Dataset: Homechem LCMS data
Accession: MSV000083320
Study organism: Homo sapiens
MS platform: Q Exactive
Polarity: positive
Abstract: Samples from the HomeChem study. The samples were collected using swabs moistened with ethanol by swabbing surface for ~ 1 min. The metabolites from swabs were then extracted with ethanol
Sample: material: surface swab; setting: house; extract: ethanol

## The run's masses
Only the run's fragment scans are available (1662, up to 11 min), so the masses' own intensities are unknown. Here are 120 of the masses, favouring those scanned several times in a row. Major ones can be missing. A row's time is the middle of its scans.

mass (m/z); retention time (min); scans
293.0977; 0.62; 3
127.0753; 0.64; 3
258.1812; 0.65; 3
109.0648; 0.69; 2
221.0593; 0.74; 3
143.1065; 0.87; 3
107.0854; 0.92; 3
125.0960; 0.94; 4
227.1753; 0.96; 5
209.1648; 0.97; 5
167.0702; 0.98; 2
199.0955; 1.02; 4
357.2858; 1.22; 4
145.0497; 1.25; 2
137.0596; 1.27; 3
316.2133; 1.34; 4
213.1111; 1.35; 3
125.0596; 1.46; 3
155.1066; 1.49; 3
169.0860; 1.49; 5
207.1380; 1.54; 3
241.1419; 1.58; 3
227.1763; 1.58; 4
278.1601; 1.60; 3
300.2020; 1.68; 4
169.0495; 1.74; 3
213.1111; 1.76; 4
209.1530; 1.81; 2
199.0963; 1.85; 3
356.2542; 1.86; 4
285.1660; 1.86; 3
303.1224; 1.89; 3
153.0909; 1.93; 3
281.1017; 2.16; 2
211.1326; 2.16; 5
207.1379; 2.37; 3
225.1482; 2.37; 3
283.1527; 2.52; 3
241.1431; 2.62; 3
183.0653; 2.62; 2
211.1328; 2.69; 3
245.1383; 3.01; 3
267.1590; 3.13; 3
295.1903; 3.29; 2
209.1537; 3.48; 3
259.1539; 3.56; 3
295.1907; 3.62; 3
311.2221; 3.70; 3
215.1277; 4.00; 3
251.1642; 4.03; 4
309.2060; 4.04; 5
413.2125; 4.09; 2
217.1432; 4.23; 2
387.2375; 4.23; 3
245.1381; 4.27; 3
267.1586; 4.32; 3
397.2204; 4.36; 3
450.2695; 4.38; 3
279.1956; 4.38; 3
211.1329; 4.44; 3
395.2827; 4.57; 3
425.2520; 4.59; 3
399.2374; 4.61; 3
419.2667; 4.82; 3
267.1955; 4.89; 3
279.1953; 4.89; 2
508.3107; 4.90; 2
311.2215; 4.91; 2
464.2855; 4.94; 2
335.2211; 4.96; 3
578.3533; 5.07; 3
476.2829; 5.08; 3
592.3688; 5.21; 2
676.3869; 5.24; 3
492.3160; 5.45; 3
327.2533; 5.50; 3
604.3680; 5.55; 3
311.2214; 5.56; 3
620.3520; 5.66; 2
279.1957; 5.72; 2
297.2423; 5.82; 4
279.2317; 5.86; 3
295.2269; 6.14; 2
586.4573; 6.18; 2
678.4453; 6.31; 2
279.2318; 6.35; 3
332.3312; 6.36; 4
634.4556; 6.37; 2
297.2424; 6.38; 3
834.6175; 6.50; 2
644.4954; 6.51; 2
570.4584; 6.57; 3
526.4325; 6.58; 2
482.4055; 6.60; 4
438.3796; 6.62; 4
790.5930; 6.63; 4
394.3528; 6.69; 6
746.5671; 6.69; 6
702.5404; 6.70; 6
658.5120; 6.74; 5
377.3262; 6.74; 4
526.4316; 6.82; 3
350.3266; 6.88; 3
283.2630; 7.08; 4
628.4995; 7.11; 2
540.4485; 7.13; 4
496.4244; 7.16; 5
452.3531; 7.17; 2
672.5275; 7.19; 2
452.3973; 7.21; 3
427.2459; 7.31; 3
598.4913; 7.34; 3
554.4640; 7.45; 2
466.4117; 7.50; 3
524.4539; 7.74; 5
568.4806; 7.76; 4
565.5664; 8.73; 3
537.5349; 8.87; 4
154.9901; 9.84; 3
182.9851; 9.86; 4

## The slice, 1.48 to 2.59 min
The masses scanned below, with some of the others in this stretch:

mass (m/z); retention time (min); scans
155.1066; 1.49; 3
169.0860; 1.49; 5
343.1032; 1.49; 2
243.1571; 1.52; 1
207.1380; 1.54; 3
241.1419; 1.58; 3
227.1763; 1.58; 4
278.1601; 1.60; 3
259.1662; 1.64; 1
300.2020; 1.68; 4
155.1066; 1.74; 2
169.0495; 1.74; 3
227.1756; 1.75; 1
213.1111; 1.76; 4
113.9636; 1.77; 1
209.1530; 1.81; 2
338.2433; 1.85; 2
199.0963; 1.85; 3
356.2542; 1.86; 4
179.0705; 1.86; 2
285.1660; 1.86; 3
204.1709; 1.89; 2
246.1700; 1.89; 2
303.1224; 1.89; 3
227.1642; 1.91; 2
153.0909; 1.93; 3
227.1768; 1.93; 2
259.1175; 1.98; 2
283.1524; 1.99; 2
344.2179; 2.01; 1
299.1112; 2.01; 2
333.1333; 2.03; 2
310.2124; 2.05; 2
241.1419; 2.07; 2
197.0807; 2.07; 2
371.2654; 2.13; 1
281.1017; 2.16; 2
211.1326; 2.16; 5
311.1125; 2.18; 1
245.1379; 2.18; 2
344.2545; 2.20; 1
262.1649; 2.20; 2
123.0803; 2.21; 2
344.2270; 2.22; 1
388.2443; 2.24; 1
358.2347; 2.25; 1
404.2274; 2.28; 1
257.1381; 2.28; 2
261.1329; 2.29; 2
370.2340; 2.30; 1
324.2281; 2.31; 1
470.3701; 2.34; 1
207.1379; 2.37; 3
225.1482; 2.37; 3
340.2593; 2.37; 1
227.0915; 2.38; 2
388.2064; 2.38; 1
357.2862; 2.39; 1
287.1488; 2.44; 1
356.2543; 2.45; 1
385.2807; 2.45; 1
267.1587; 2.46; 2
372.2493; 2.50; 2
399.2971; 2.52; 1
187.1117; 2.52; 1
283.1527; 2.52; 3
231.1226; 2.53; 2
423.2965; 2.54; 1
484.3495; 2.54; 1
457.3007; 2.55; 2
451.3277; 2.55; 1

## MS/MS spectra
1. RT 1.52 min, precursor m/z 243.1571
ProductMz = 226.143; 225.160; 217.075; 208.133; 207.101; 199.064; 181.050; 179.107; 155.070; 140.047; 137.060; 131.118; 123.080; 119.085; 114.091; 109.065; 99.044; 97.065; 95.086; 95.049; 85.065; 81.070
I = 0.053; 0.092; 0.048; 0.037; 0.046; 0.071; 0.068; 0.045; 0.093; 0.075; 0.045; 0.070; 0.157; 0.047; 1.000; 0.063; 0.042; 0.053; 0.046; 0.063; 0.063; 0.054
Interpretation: Fragments with one fitting formula: 155.070 C8H11O3+, 123.080 C8H11O+, 109.065 C7H9O+, 97.065 C6H9O+. No confident formula. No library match.

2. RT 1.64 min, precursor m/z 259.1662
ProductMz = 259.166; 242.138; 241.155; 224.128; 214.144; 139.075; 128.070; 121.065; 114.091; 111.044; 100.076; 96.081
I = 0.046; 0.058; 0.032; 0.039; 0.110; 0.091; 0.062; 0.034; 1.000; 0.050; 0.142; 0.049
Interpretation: Ion C12H23N2O4+, likely [M+H]+ of C12H22N2O4; structure open. Class: Fatty Acyls.
Peak assignments: 259.166 = precursor | 242.138 = C12H20NO4+ (loss of NH3) | 214.144 = C11H20NO3+ (loss of CH3NO) | 139.075 = C8H11O2+ | 128.070 = C6H10NO2+ | 114.091 = C6H12NO+ | 111.044 = C6H7O2+ | 100.076 = C5H10NO+ | 96.081 = C6H10N+
Structure candidates for C12H22N2O4 [M+H]+, most likely first: NC(=O)CCCCC(=O)NCCCCCC(=O)O (in silico) 11% | something else 89%

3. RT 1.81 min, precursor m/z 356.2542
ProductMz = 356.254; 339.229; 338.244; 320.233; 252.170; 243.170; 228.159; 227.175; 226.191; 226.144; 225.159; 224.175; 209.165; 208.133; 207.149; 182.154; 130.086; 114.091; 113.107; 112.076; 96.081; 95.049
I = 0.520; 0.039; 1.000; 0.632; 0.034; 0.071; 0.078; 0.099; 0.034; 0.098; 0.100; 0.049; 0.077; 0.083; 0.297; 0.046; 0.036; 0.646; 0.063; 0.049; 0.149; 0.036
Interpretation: Ion C18H34N3O4+, likely [M+H]+ of C18H33N3O4; structure open.
Peak assignments: 356.254 = precursor | 338.244 = C18H32N3O3+ (loss of H2O) | 320.233 = C18H30N3O2+ (loss of 2 H2O) | 243.170 = C12H23N2O3+ | 228.159 = C12H22NO3+ | 227.175 = C12H23N2O2+ | 226.144 = C12H20NO3+ | 225.159 = C12H21N2O2+ | 224.175 = C12H22N3O+ | 209.165 = C12H21N2O+ | 208.133 = C12H18NO2+ | 207.149 = C12H19N2O+ | 182.154 = C11H20NO+ | 114.091 = C6H12NO+ | 113.107 = C6H13N2+ | 112.076 = C6H10NO+ | 96.081 = C6H10N+

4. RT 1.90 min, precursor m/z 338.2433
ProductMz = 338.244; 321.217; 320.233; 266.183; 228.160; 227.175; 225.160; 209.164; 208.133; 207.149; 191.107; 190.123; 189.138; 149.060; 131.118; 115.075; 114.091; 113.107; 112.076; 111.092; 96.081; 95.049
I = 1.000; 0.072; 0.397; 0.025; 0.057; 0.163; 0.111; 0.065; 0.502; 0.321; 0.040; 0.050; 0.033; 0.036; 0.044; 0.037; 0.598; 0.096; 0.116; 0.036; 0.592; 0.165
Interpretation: Appears at about the same time as scan 3, and the two masses fit one molecule, C18H33N3O4, as [M+H]+ there and [M+H-H2O]+ here. The ion is then C18H32N3O3+.
Peak assignments: 338.244 = precursor | 321.217 = C18H29N2O3+ (loss of NH3) | 320.233 = C18H30N3O2+ (loss of H2O) | 228.160 = C12H22NO3+ | 227.175 = C12H23N2O2+ | 225.160 = C12H21N2O2+ | 209.164 = C12H21N2O+ | 208.133 = C12H18NO2+ | 207.149 = C12H19N2O+ | 191.107 = C12H15O2+ | 190.123 = C12H16NO+ | 189.138 = C12H17N2+ | 149.060 = C9H9O2+ | 131.118 = C6H15N2O+ | 115.075 = C6H11O2+ | 114.091 = C6H12NO+ | 113.107 = C6H13N2+ | 112.076 = C6H10NO+ | 111.092 = C6H11N2+ | 96.081 = C6H10N+ | 95.049 = C6H7O+

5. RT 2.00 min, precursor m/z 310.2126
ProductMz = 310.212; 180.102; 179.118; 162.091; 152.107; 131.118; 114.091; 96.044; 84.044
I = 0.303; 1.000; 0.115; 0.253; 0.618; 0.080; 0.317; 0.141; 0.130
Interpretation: Ion formula C16H28N3O3+; adduct and structure open.
Peak assignments: 310.212 = precursor | 180.102 = C10H14NO2+ | 179.118 = C10H15N2O+ | 162.091 = C10H12NO+ | 152.107 = C9H14NO+ | 131.118 = C6H15N2O+ | 114.091 = C6H12NO+ | 96.044 = C5H6NO+ | 84.044 = C4H6NO+

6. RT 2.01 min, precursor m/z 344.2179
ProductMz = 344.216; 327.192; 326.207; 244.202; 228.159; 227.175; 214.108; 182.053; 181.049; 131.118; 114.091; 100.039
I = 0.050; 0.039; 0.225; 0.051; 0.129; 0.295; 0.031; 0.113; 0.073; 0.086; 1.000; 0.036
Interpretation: Ion C16H30N3O5+, likely [M+H]+ of C16H29N3O5; structure open. Class: Fatty Acyls.
Peak assignments: 344.216 = precursor | 326.207 = C16H28N3O4+ (loss of H2O) | 244.202 = C12H26N3O2+ | 228.159 = C12H22NO3+ | 227.175 = C12H23N2O2+ | 181.049 = C9H9O4+ | 131.118 = C6H15N2O+ | 114.091 = C6H12NO+
Structure candidates for C16H29N3O5 [M+H]+, most likely first: NC(=O)CCCCCNC(=O)CCCCCNC(=O)CCC(=O)O (in silico) 13% | something else 87%

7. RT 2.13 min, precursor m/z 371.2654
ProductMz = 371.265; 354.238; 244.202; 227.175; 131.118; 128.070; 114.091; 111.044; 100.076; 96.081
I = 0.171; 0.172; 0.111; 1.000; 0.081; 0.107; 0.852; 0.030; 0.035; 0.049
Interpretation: Ion C18H35N4O4+, likely [M+H]+ of C18H34N4O4; structure open. Class: Fatty Acyls.
Peak assignments: 371.265 = precursor | 354.238 = C18H32N3O4+ (loss of NH3) | 244.202 = C12H26N3O2+ | 227.175 = C12H23N2O2+ | 131.118 = C6H15N2O+ | 128.070 = C6H10NO2+ | 114.091 = C6H12NO+ | 96.081 = C6H10N+
Structure candidates for C18H34N4O4 [M+H]+, most likely first: NC(=O)CCCCCNC(=O)CCCCCNC(=O)CCCCC(N)=O (in silico) 22% | something else 78%

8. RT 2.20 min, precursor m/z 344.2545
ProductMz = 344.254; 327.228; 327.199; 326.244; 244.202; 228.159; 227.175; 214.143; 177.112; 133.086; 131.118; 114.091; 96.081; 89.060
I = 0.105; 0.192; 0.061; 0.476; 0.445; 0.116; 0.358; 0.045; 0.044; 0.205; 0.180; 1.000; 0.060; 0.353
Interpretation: Ion C17H34N3O4+, likely [M+H]+ of C17H33N3O4; structure open.
Peak assignments: 344.254 = precursor | 327.228 = C17H31N2O4+ (loss of NH3) | 326.244 = C17H32N3O3+ (loss of H2O) | 244.202 = C12H26N3O2+ | 228.159 = C12H22NO3+ | 227.175 = C12H23N2O2+ | 214.143 = C11H20NO3+ | 131.118 = C6H15N2O+ | 114.091 = C6H12NO+ | 96.081 = C6H10N+

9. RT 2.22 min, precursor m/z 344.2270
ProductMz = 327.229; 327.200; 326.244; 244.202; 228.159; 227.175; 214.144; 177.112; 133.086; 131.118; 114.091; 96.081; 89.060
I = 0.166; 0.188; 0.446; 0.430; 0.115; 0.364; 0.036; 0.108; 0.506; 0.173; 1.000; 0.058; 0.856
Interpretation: Ion formula C14H34NO8+; adduct and structure open. Class: Organooxygen compounds.
Peak assignments: 327.200 = C14H31O8+ (loss of NH3) | 228.159 = C12H22NO3+ | 177.112 = C8H17O4+ | 133.086 = C6H13O3+ | 89.060 = C4H9O2+

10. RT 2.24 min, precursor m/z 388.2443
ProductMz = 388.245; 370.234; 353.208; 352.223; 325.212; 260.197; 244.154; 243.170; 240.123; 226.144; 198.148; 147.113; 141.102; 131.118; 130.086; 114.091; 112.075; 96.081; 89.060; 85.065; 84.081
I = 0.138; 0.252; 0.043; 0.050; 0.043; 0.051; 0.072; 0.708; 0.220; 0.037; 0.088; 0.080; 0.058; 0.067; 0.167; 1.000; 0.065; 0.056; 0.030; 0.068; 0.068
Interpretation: Ion C18H34N3O6+, likely [M+H]+ of C18H33N3O6; structure open. Class: Carboxylic acids and derivatives.
Peak assignments: 388.245 = precursor | 370.234 = C18H32N3O5+ (loss of H2O) | 353.208 = C18H29N2O5+ (loss of H2O + NH3) | 352.223 = C18H30N3O4+ (loss of 2 H2O) | 325.212 = C17H29N2O4+ (loss of CH5NO2) | 260.197 = C12H26N3O3+ | 244.154 = C12H22NO4+ | 243.170 = C12H23N2O3+ | 240.123 = C12H18NO4+ | 198.148 = C11H20NO2+ | 147.113 = C6H15N2O2+ | 141.102 = C7H13N2O+ | 131.118 = C6H15N2O+ | 130.086 = C6H12NO2+ | 114.091 = C6H12NO+ | 112.075 = C6H10NO+ | 96.081 = C6H10N+ | 85.065 = C5H9O+ | 84.081 = C5H10N+

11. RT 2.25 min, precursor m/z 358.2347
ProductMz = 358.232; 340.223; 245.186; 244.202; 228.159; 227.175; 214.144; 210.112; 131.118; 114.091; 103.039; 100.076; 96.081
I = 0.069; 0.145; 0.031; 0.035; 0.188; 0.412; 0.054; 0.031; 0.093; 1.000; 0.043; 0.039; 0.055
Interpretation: Ion C17H32N3O5+, likely [M+H]+ of C17H31N3O5; structure open.
Peak assignments: 358.232 = precursor | 340.223 = C17H30N3O4+ (loss of H2O) | 228.159 = C12H22NO3+ | 227.175 = C12H23N2O2+ | 214.144 = C11H20NO3+ | 131.118 = C6H15N2O+ | 114.091 = C6H12NO+ | 103.039 = C4H7O3+ | 96.081 = C6H10N+
Structure candidates for C17H31N3O5 [M+H]+, most likely first: NC(=O)CCCCCNC(=O)CCCCCNC(=O)CCCC(=O)O (in silico) 16% | something else 84%

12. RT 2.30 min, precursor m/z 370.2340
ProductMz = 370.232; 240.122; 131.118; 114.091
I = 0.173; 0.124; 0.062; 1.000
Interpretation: Appears at about the same time as scan 10, and together they fit one molecule, C18H33N3O6, as [M+H]+ there and [M+H-H2O]+ here. So this ion is probably C18H32N3O5+.
Peak assignments: 370.232 = precursor | 240.122 = C12H18NO4+ | 131.118 = C6H15N2O+ | 114.091 = C6H12NO+

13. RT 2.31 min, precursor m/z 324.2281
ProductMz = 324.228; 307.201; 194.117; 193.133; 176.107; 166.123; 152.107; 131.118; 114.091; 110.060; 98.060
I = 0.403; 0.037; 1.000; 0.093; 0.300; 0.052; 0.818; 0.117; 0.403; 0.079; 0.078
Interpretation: Ion C17H30N3O3+, likely [M+H]+ of C17H29N3O3; structure open.
Peak assignments: 324.228 = precursor | 194.117 = C11H16NO2+ | 193.133 = C11H17N2O+ | 176.107 = C11H14NO+ | 166.123 = C10H16NO+ | 152.107 = C9H14NO+ | 131.118 = C6H15N2O+ | 114.091 = C6H12NO+ | 110.060 = C6H8NO+ | 98.060 = C5H8NO+

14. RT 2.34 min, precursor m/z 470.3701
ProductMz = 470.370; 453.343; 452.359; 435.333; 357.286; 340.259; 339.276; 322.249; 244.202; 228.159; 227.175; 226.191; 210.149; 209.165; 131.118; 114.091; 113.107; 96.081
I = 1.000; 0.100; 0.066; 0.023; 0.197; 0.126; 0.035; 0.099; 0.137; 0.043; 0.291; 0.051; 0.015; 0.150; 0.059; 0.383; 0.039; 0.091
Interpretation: Ion formula C24H48N5O4+; adduct and structure open.
Peak assignments: 470.370 = precursor | 453.343 = C24H45N4O4+ (loss of NH3) | 452.359 = C24H46N5O3+ (loss of H2O) | 435.333 = C24H43N4O3+ (loss of H2O + NH3) | 357.286 = C18H37N4O3+ | 340.259 = C18H34N3O3+ | 339.276 = C18H35N4O2+ | 322.249 = C18H32N3O2+ | 244.202 = C12H26N3O2+ | 228.159 = C12H22NO3+ | 227.175 = C12H23N2O2+ | 226.191 = C12H24N3O+ | 209.165 = C12H21N2O+ | 131.118 = C6H15N2O+ | 114.091 = C6H12NO+ | 113.107 = C6H13N2+ | 96.081 = C6H10N+

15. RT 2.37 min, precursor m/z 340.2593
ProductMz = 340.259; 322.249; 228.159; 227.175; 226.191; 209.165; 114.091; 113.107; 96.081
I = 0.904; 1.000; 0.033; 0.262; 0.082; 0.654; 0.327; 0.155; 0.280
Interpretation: Ion formula C18H34N3O3+; adduct and structure open.
Peak assignments: 340.259 = precursor | 322.249 = C18H32N3O2+ (loss of H2O) | 227.175 = C12H23N2O2+ | 226.191 = C12H24N3O+ | 209.165 = C12H21N2O+ | 114.091 = C6H12NO+ | 113.107 = C6H13N2+ | 96.081 = C6H10N+

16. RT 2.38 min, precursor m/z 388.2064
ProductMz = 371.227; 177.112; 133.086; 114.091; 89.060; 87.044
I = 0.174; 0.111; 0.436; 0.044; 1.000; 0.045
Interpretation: Fragments with one fitting formula: 133.086 C6H13O3+, 89.060 C4H9O2+. Often a marker: 133.086 (polyethylene glycol unit), 89.060 (polyethylene glycol unit); isomers are possible. No confident formula. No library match.

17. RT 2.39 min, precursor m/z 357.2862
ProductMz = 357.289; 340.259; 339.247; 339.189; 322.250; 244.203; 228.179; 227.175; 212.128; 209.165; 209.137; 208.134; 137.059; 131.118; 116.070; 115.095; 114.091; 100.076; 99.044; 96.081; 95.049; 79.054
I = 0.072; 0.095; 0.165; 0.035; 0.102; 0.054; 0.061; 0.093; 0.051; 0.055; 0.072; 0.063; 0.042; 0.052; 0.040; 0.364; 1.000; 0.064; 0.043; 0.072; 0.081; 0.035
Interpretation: Ion formula C18H37N4O3+; adduct and structure open. Another ion of the same compound would help confirm this.
Peak assignments: 357.289 = precursor | 340.259 = C18H34N3O3+ (loss of NH3) | 322.250 = C18H32N3O2+ (loss of H2O + NH3) | 244.203 = C12H26N3O2+ | 227.175 = C12H23N2O2+ | 212.128 = C11H18NO3+ | 209.165 = C12H21N2O+ | 137.059 = C8H9O2+ | 131.118 = C6H15N2O+ | 114.091 = C6H12NO+ | 100.076 = C5H10NO+ | 99.044 = C5H7O2+ | 96.081 = C6H10N+ | 95.049 = C6H7O+

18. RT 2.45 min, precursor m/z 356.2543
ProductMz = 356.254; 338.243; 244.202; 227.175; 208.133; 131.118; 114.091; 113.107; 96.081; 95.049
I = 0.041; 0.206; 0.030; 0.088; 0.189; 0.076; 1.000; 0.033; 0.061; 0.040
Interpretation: Ion C18H34N3O4+, likely [M+H]+ of C18H33N3O4; structure open.
Peak assignments: 356.254 = precursor | 338.243 = C18H32N3O3+ (loss of H2O) | 227.175 = C12H23N2O2+ | 208.133 = C12H18NO2+ | 131.118 = C6H15N2O+ | 114.091 = C6H12NO+ | 96.081 = C6H10N+
Structure candidates for C18H33N3O4 [M+H]+, most likely first: CC(=O)CCCC(=O)NCCCCCC(=O)NCCCCCC(N)=O (in silico) 23% | something else 77%

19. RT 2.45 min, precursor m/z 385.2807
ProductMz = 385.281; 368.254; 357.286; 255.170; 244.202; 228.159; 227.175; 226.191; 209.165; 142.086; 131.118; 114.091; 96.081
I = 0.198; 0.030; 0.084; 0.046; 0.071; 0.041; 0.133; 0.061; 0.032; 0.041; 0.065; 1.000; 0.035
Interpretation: Ion C19H37N4O4+, likely [M+H]+ of C19H36N4O4; structure open. Class: Carboxylic acids and derivatives.
Peak assignments: 385.281 = precursor | 357.286 = C18H37N4O3+ (loss of CO) | 255.170 = C13H23N2O3+ | 244.202 = C12H26N3O2+ | 228.159 = C12H22NO3+ | 227.175 = C12H23N2O2+ | 226.191 = C12H24N3O+ | 142.086 = C7H12NO2+ | 131.118 = C6H15N2O+ | 114.091 = C6H12NO+
Structure candidates for C19H36N4O4 [M+H]+, most likely first: NC(=O)CCCCCNC(=O)CCCCCNC(=O)CCCCCNC=O (in silico) 13% | something else 87%

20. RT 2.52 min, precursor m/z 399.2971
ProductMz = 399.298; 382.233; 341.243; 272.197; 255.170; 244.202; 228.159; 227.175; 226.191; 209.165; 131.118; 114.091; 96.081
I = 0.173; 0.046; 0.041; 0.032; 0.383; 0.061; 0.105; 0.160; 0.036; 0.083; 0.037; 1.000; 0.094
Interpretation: Ion C20H39N4O4+, likely [M+H]+ of C20H38N4O4; structure open.
Peak assignments: 399.298 = precursor | 341.243 = C18H33N2O4+ (loss of C2H6N2) | 255.170 = C13H23N2O3+ | 244.202 = C12H26N3O2+ | 228.159 = C12H22NO3+ | 227.175 = C12H23N2O2+ | 209.165 = C12H21N2O+ | 114.091 = C6H12NO+ | 96.081 = C6H10N+
Structure candidates for C20H38N4O4 [M+H]+, most likely first: CC(=O)NCCCCCC(=O)NCCCCCC(=O)NCCCCCC(N)=O (in silico) 13% | 6-acetamido-N-[4-(6-acetamidohexanoylamino)butyl]hexanamide, CC(=O)NCCCCCC(=O)NCCCCNC(=O)CCCCCNC(C)=O 5% | something else 82%

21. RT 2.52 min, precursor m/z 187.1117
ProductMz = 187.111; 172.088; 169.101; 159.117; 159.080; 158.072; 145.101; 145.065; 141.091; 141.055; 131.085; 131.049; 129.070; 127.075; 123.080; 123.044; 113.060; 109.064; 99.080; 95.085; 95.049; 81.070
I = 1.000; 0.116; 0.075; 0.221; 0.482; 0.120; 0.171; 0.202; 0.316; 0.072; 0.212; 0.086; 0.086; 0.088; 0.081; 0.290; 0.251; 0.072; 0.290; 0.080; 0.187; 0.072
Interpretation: Ion formula C13H15O+; adduct and structure open. May be an in-source fragment.
Peak assignments: 187.111 = precursor | 172.088 = C12H12O+• | 169.101 = C13H13+ (loss of H2O) | 159.117 = C12H15+ (loss of CO) | 159.080 = C11H11O+ (loss of C2H4) | 158.072 = C11H10O+• | 145.101 = C11H13+ (loss of C2H2O) | 145.065 = C10H9O+ (loss of C3H6) | 131.085 = C10H11+ (loss of C3H4O) | 131.049 = C9H7O+ (loss of C4H8) | 129.070 = C10H9+ (loss of C3H6O) | 123.080 = C8H11O+ (loss of C5H4) | 109.064 = C7H9O+ (loss of C6H6) | 99.080 = C6H11O+ (loss of C7H4) | 95.085 = C7H11+ (loss of C6H4O) | 95.049 = C6H7O+ (loss of C7H8) | 81.070 = C6H9+

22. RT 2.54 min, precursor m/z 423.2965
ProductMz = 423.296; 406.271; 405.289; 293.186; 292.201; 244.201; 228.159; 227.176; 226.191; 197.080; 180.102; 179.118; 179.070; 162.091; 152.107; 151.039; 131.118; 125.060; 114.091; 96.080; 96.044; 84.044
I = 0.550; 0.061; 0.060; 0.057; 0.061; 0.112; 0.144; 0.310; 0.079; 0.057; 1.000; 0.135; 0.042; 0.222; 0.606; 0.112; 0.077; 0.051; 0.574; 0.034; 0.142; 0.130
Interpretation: Ion formula C22H39N4O4+; adduct and structure open.
Peak assignments: 423.296 = precursor | 406.271 = C22H36N3O4+ (loss of NH3) | 293.186 = C16H25N2O3+ | 292.201 = C16H26N3O2+ | 244.201 = C12H26N3O2+ | 228.159 = C12H22NO3+ | 227.176 = C12H23N2O2+ | 226.191 = C12H24N3O+ | 197.080 = C10H13O4+ | 180.102 = C10H14NO2+ | 179.118 = C10H15N2O+ | 179.070 = C10H11O3+ | 162.091 = C10H12NO+ | 152.107 = C9H14NO+ | 151.039 = C8H7O3+ | 131.118 = C6H15N2O+ | 125.060 = C7H9O2+ | 114.091 = C6H12NO+ | 96.044 = C5H6NO+ | 84.044 = C4H6NO+

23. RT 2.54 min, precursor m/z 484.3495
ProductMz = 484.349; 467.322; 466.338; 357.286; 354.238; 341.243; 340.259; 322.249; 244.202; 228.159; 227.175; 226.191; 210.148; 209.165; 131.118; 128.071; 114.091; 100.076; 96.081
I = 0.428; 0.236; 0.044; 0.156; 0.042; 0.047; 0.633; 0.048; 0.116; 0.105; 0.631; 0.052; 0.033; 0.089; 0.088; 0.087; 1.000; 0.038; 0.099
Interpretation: Ion C24H46N5O5+, likely [M+H]+ of C24H45N5O5; structure open.
Peak assignments: 484.349 = precursor | 467.322 = C24H43N4O5+ (loss of NH3) | 466.338 = C24H44N5O4+ (loss of H2O) | 357.286 = C18H37N4O3+ | 354.238 = C18H32N3O4+ | 341.243 = C18H33N2O4+ | 340.259 = C18H34N3O3+ | 322.249 = C18H32N3O2+ | 244.202 = C12H26N3O2+ | 228.159 = C12H22NO3+ | 227.175 = C12H23N2O2+ | 226.191 = C12H24N3O+ | 209.165 = C12H21N2O+ | 131.118 = C6H15N2O+ | 128.071 = C6H10NO2+ | 114.091 = C6H12NO+ | 96.081 = C6H10N+
Structure candidates for C24H45N5O5 [M+H]+, most likely first: NC(=O)CCCCCNC(=O)CCCCCNC(=O)CCCCCNC(=O)CCCCC(N)=O (in silico) 19% | something else 81%

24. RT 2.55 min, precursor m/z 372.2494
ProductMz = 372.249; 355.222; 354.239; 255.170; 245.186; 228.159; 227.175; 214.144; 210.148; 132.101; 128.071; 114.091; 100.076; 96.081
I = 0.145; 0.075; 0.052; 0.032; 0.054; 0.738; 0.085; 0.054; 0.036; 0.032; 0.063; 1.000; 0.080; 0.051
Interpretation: Ion C18H34N3O5+, likely [M+H]+ of C18H33N3O5; structure open.
Peak assignments: 372.249 = precursor | 355.222 = C18H31N2O5+ (loss of NH3) | 354.239 = C18H32N3O4+ (loss of H2O) | 245.186 = C12H25N2O3+ | 228.159 = C12H22NO3+ | 227.175 = C12H23N2O2+ | 214.144 = C11H20NO3+ | 128.071 = C6H10NO2+ | 114.091 = C6H12NO+ | 100.076 = C5H10NO+ | 96.081 = C6H10N+

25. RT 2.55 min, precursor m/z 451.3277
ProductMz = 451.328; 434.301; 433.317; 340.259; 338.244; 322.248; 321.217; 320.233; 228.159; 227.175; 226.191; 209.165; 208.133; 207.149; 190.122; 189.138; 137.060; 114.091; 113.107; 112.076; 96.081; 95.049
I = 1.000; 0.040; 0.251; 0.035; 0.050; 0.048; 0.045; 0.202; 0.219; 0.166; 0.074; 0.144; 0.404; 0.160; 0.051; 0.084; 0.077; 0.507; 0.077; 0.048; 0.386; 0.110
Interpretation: Ion formula C24H43N4O4+; adduct and structure open.
Peak assignments: 451.328 = precursor | 434.301 = C24H40N3O4+ (loss of NH3) | 433.317 = C24H41N4O3+ (loss of H2O) | 340.259 = C18H34N3O3+ | 338.244 = C18H32N3O3+ | 322.248 = C18H32N3O2+ | 321.217 = C18H29N2O3+ | 320.233 = C18H30N3O2+ | 228.159 = C12H22NO3+ | 227.175 = C12H23N2O2+ | 226.191 = C12H24N3O+ | 209.165 = C12H21N2O+ | 208.133 = C12H18NO2+ | 207.149 = C12H19N2O+ | 190.122 = C12H16NO+ | 189.138 = C12H17N2+ | 137.060 = C8H9O2+ | 114.091 = C6H12NO+ | 113.107 = C6H13N2+ | 112.076 = C6H10NO+ | 96.081 = C6H10N+ | 95.049 = C6H7O+

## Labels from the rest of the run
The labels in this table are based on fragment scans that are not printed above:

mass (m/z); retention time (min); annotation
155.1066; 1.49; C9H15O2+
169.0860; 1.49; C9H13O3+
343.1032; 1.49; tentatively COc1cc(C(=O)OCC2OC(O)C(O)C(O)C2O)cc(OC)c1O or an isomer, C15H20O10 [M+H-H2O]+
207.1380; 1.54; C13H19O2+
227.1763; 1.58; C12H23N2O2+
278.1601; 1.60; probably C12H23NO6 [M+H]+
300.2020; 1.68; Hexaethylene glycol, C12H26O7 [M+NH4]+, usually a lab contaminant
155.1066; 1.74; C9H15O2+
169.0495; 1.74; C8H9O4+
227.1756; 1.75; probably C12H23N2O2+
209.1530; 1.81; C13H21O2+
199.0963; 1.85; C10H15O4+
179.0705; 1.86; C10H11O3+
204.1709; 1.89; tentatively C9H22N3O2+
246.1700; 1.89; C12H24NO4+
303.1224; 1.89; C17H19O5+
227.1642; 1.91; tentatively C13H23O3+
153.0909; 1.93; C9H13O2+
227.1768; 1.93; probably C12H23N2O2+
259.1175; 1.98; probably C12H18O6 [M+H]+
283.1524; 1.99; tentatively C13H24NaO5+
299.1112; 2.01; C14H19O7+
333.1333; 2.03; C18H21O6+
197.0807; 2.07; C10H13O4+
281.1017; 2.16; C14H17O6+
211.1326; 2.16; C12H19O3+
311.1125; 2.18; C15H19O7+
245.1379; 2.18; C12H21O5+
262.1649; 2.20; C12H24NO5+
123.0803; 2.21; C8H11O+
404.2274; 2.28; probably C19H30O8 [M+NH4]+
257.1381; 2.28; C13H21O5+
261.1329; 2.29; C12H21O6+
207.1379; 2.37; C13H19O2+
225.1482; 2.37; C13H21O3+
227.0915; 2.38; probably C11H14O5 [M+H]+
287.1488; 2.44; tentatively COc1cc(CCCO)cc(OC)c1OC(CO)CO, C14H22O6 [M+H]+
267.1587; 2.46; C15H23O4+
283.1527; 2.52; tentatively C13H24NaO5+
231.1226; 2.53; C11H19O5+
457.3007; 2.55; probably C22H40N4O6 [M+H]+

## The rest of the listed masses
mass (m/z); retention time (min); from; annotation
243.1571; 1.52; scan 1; unknown
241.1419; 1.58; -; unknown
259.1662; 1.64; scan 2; probably C12H22N2O4 [M+H]+
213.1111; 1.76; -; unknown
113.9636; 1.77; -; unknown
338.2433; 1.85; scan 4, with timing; probably [M+H-H2O]+ of the molecule that gives 356.2542 (C18H33N3O4)
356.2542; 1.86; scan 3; probably C18H33N3O4 [M+H]+
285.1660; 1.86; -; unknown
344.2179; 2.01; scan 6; probably C16H29N3O5 [M+H]+
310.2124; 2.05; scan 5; C16H28N3O3+
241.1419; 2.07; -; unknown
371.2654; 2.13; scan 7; probably C18H34N4O4 [M+H]+
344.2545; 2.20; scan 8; probably C17H33N3O4 [M+H]+
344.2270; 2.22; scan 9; C14H34NO8+
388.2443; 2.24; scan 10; probably C18H33N3O6 [M+H]+
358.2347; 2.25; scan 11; probably C17H31N3O5 [M+H]+
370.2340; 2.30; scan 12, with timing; probably [M+H-H2O]+ of the molecule that gives 388.2443 (C18H33N3O6)
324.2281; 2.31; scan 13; probably C17H29N3O3 [M+H]+
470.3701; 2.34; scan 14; C24H48N5O4+
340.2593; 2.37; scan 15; C18H34N3O3+
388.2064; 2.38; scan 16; unknown
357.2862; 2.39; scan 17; probably C18H37N4O3+
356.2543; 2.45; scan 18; probably C18H33N3O4 [M+H]+
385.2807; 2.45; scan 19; probably C19H36N4O4 [M+H]+
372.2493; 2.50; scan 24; probably C18H33N3O5 [M+H]+
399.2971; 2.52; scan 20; probably C20H38N4O4 [M+H]+
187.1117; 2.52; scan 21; probably C13H15O+
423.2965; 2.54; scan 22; C22H39N4O4+
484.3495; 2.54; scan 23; probably C24H45N5O5 [M+H]+
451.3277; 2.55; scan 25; C24H43N4O4+

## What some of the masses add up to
- At 1.86 min, 2 masses probably come from one molecule, C18H33N3O4: 356.2542 [M+H]+ and 338.2433 [M+H-H2O]+.
- At 2.24 min, 2 masses probably come from one molecule, C18H33N3O6: 388.2443 [M+H]+ and 370.2340 [M+H-H2O]+.